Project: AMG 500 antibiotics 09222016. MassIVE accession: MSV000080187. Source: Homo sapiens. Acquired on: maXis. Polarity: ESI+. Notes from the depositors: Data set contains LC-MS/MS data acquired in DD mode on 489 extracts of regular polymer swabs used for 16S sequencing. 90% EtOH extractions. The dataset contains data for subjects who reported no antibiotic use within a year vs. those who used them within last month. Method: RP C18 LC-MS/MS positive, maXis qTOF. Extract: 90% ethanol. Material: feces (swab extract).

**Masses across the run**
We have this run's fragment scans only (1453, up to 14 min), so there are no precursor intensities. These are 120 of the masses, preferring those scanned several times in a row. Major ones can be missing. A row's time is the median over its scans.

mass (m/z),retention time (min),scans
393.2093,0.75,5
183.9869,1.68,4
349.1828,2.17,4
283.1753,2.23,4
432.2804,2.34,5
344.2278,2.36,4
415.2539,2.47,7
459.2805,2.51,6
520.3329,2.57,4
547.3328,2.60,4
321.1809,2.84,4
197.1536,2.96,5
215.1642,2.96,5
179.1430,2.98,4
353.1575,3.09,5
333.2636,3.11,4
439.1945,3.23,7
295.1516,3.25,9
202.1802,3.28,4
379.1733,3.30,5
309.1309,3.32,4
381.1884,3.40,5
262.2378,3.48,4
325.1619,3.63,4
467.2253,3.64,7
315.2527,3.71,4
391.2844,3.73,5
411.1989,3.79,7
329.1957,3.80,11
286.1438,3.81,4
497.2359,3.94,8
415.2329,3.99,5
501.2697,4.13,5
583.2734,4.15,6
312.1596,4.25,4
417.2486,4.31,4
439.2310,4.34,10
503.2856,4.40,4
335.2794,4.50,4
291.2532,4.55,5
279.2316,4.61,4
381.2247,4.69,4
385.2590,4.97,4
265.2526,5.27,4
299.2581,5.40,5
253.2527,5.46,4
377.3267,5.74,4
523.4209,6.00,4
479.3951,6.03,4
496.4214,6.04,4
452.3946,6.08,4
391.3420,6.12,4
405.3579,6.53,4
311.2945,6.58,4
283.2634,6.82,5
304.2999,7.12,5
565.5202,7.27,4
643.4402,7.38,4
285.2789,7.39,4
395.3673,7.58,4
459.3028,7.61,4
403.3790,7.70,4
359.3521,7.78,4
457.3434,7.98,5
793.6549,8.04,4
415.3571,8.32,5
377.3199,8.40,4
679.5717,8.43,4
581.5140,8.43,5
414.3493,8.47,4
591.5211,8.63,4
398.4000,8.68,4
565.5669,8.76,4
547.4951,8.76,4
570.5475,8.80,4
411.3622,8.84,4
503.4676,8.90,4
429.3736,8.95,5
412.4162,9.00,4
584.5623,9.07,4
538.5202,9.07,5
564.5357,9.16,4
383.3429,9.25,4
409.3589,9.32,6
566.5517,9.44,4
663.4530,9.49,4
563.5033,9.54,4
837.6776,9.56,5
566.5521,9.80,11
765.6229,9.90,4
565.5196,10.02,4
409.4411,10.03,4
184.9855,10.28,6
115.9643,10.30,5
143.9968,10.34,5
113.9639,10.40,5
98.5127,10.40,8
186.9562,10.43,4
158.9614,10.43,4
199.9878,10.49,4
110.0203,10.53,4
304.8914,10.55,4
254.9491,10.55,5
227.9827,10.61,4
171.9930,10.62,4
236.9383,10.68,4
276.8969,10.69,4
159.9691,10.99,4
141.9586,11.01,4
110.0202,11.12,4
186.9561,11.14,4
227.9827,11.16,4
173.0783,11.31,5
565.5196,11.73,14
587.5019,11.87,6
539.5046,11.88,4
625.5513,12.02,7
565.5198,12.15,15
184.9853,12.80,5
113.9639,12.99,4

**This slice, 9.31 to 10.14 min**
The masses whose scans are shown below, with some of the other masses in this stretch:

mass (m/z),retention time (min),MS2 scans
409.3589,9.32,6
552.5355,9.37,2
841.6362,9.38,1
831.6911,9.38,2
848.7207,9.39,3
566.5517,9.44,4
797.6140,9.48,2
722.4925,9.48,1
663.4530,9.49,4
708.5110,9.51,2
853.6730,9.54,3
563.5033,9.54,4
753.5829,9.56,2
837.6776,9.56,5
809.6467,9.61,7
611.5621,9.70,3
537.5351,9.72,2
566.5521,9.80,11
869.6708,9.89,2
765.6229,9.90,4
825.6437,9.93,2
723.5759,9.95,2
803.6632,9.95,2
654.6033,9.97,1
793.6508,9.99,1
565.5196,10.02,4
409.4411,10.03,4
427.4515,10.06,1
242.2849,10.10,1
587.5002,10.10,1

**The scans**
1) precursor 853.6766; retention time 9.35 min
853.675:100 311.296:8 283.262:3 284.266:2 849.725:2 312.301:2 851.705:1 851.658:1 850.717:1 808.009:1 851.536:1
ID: Tentative composition C48H94NaO10+. Another ion of the same compound would help confirm this.

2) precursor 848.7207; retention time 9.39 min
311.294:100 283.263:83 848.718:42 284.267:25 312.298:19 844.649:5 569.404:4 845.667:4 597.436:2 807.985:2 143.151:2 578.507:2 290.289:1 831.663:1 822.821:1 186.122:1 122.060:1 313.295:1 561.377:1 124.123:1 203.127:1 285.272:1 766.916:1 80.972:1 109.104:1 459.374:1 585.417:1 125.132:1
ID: [M+NH4]+ of C48H94O10; a weak lead is CCCCCCCCCCCCCCCCCC(=O)OCCOCCOCCOCCOCCOCCOCCOC(=O)CCCCCCCCCCCCCCC or something close to it. Likely class: Glycerolipids.
Annotated peaks:
  848.718 precursor
  311.294 C20H39O2+
  283.263 C18H35O2+
Candidates for C48H94O10 [M+NH4]+, with the chance of each:
  CCCCCCCCCCCCCCCCCC(=O)OCCOCCOCCOCCOCCOCCOCCOC(=O)CCCCCCCCCCCCCCC 0.44
  none of these 0.56

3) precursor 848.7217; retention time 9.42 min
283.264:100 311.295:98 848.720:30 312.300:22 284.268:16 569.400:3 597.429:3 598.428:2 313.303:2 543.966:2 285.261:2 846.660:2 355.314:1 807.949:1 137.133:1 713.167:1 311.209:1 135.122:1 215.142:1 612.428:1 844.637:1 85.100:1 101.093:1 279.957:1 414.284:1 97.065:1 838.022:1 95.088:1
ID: [M+NH4]+ of C48H94O10; a weak lead is CCCCCCCCCCCCCCCCCC(=O)OCCOCCOCCOCCOCCOCCOCCOC(=O)CCCCCCCCCCCCCCC or something close to it. Likely class: Glycerolipids.
Annotated peaks:
  848.720 precursor
  311.295 C20H39O2+
  283.264 C18H35O2+
Candidates for C48H94O10 [M+NH4]+, with the chance of each:
  CCCCCCCCCCCCCCCCCC(=O)OCCOCCOCCOCCOCCOCCOCCOC(=O)CCCCCCCCCCCCCCC 0.44
  none of these 0.56

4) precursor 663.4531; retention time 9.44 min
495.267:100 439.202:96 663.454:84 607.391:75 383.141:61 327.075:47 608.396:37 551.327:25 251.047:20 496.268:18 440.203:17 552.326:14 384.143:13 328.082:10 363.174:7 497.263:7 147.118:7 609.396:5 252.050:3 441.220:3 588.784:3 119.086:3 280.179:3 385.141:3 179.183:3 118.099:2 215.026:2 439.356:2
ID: [M+H]+ of C42H63O4P, probably Tris(2,4-di-tert-butylphenyl)phosphate, CC(C)(C)c1ccc(OP(=O)(Oc2ccc(C(C)(C)C)cc2C(C)(C)C)Oc2ccc(C(C)(C)C)cc2C(C)(C)C)c(C(C)(C)C)c1. Likely class: Organic phosphoric acids and derivatives.
Annotated peaks:
  663.454 precursor
  607.391 C38H56O4P+ loss of C4H8
  551.327 C34H48O4P+
  495.267 C30H40O4P+
  383.141 C22H24O4P+
  251.047 C12H12O4P+
  147.118 C11H15+
Candidates for C42H63O4P [M+H]+, with the chance of each:
  Tris(2,4-di-tert-butylphenyl)phosphate, CC(C)(C)c1ccc(OP(=O)(Oc2ccc(C(C)(C)C)cc2C(C)(C)C)Oc2ccc(C(C)(C)C)cc2C(C)(C)C)c(C(C)(C)C)c1 0.81
  none of these 0.19

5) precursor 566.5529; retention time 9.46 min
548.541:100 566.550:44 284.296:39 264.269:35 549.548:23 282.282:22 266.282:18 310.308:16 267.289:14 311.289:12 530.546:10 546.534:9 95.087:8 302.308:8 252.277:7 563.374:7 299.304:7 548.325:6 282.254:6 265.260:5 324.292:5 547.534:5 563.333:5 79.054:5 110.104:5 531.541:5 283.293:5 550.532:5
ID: Ion formula C36H72NO3+; adduct and structure open.
Annotated peaks:
  566.550 precursor
  548.541 C36H70NO2+ loss of H2O
  264.269 C18H34N+
  79.054 C6H7+

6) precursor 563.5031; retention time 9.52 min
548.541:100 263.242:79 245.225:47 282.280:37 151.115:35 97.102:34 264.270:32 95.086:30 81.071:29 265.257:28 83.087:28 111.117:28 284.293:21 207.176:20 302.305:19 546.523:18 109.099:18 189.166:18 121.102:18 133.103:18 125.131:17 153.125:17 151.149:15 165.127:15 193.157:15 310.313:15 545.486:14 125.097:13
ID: Tentative composition C36H67O4+. A better scan would help confirm this. Some main peaks are unassigned, so the spectrum may be mixed.

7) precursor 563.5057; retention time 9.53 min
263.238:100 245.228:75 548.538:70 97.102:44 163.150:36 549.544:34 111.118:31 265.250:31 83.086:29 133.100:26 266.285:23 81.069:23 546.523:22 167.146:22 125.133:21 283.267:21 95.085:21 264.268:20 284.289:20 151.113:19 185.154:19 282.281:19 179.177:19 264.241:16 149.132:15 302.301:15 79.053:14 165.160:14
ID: Tentative composition C36H67O4+. A better scan would help confirm this.

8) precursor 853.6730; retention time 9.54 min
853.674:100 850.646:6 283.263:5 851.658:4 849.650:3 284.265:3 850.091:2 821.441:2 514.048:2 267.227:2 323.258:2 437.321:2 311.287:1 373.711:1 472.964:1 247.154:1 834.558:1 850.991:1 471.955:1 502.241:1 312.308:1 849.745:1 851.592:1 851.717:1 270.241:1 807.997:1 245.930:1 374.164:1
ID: Tentative composition C48H94NaO10+. Another ion of the same compound would help confirm this.

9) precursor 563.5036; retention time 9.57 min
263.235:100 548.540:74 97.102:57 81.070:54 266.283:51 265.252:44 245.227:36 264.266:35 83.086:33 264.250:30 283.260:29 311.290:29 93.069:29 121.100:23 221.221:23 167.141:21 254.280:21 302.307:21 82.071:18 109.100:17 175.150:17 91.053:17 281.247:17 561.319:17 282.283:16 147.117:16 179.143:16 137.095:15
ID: Tentative composition C36H67O4+.

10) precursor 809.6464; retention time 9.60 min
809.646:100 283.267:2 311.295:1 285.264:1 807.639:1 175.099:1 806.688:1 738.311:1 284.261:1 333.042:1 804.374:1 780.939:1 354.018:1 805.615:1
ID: Tentative composition C46H90NaO9+. Another ion of the same compound would help confirm this.

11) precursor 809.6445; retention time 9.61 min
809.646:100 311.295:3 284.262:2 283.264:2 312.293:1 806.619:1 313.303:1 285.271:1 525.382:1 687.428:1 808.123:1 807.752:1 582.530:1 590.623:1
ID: Tentative composition C46H90NaO9+. Another ion of the same compound would help confirm this.

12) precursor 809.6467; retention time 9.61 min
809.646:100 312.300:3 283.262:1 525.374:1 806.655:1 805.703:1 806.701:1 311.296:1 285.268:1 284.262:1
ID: Tentative composition C46H90NaO9+. Another ion of the same compound would help confirm this.

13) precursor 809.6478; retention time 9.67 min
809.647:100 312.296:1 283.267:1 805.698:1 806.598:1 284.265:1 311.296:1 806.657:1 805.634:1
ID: Tentative composition C46H90NaO9+. Another ion of the same compound would help confirm this.

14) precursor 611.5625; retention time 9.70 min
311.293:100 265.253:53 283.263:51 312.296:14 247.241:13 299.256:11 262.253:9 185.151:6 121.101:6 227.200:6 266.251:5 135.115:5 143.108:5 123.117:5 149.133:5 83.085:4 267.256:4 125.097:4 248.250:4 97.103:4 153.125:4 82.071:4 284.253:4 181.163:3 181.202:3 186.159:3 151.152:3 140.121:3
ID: Candidate ion formulas, none certain: C38H75O5+, score 0.68. The first would be C38H74O5 as [M+H]+. Under C38H75O5+: assigned ions: 311.293 C20H39O2+, 283.263 C18H35O2+, 265.253 C18H33O+, 227.200 C14H27O2+, 149.133 C11H17+, 125.097 C8H13O+, 123.117 C9H15+, 121.101 C9H13+, 83.085 C6H11+.

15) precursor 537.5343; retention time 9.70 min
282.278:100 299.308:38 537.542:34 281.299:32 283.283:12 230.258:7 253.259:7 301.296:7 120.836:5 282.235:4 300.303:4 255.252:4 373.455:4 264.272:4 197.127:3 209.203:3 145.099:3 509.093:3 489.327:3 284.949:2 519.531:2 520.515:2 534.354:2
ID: Tentative composition C34H69N2O2+. A better scan would help confirm this.

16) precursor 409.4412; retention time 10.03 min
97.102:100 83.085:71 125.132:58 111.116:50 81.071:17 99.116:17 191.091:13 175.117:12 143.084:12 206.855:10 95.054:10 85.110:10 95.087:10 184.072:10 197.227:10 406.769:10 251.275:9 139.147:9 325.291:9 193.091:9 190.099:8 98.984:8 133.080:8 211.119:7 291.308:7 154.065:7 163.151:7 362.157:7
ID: Candidate ion formulas, none certain: C28H57O+, score 0.73. The first would be C28H56O as [M+H]+. Under C28H57O+: peaks explained: 197.227 C14H29+, 139.147 C10H19+, 125.132 C9H17+, 111.116 C8H15+, 99.116 C7H15+, 97.102 C7H13+, 83.085 C6H11+, 81.071 C6H9+.

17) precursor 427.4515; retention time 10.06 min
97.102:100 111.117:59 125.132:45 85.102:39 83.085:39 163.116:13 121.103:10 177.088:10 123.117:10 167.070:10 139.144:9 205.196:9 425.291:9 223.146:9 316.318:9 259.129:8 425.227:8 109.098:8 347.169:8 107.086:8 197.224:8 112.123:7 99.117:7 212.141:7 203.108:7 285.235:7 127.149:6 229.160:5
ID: Candidate ion formulas, none certain: C28H59O2+, score 0.64. The first would be C28H58O2 as [M+H]+. Under C28H59O2+: assigned product ions: 127.149 C9H19+, 125.132 C9H17+, 123.117 C9H15+, 111.117 C8H15+, 99.117 C7H15+, 97.102 C7H13+, 83.085 C6H11+.

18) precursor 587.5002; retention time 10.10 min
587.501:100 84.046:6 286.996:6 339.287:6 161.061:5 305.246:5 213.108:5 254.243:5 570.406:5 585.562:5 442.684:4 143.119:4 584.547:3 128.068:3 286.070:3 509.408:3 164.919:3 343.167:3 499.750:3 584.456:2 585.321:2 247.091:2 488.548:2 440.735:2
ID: Ion formula C36H68NaO4+; adduct and structure open. Another ion of the same compound would help confirm this.

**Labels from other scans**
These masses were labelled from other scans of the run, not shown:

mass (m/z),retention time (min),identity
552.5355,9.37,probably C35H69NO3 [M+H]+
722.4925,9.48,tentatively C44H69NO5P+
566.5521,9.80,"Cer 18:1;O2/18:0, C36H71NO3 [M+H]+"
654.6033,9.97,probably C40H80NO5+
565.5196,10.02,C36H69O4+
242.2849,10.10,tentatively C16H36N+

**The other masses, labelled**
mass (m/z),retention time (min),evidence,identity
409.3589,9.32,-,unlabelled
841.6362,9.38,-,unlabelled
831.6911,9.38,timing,"probably [M+H]+ of the molecule that gives 848.7207 (C48H94O10), usually a lab contaminant"
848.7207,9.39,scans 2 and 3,"tentatively CCCCCCCCCCCCCCCCCC(=O)OCCOCCOCCOCCOCCOCCOCCOC(=O)CCCCCCCCCCCCCCC or an isomer, C48H94O10 [M+NH4]+, usually a lab contaminant"
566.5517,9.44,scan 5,C36H72NO3+
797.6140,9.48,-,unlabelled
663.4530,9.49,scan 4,"likely Tris(2,4-di-tert-butylphenyl)phosphate, C42H63O4P [M+H]+, usually a lab contaminant"
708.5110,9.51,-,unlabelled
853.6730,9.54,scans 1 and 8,tentatively C48H94NaO10+
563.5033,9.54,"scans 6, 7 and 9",tentatively C36H67O4+ (the spectrum may be mixed)
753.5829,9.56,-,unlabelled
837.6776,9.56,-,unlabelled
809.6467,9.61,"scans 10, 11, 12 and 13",tentatively C46H90NaO9+
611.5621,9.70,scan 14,unlabelled
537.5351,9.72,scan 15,tentatively C34H69N2O2+
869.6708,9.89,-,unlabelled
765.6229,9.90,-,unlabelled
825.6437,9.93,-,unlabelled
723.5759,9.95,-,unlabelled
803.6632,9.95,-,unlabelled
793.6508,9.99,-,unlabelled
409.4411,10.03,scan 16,unlabelled
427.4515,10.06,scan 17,unlabelled
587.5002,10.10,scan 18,probably C36H68NaO4+

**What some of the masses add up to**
- At 9.39 min, 2 masses probably come from one molecule, tentatively CCCCCCCCCCCCCCCCCC(=O)OCCOCCOCCOCCOCCOCCOCCOC(=O)CCCCCCCCCCCCCCC or an isomer (C48H94O10), usually a lab contaminant: 848.7207 [M+NH4]+ and 831.6911 [M+H]+.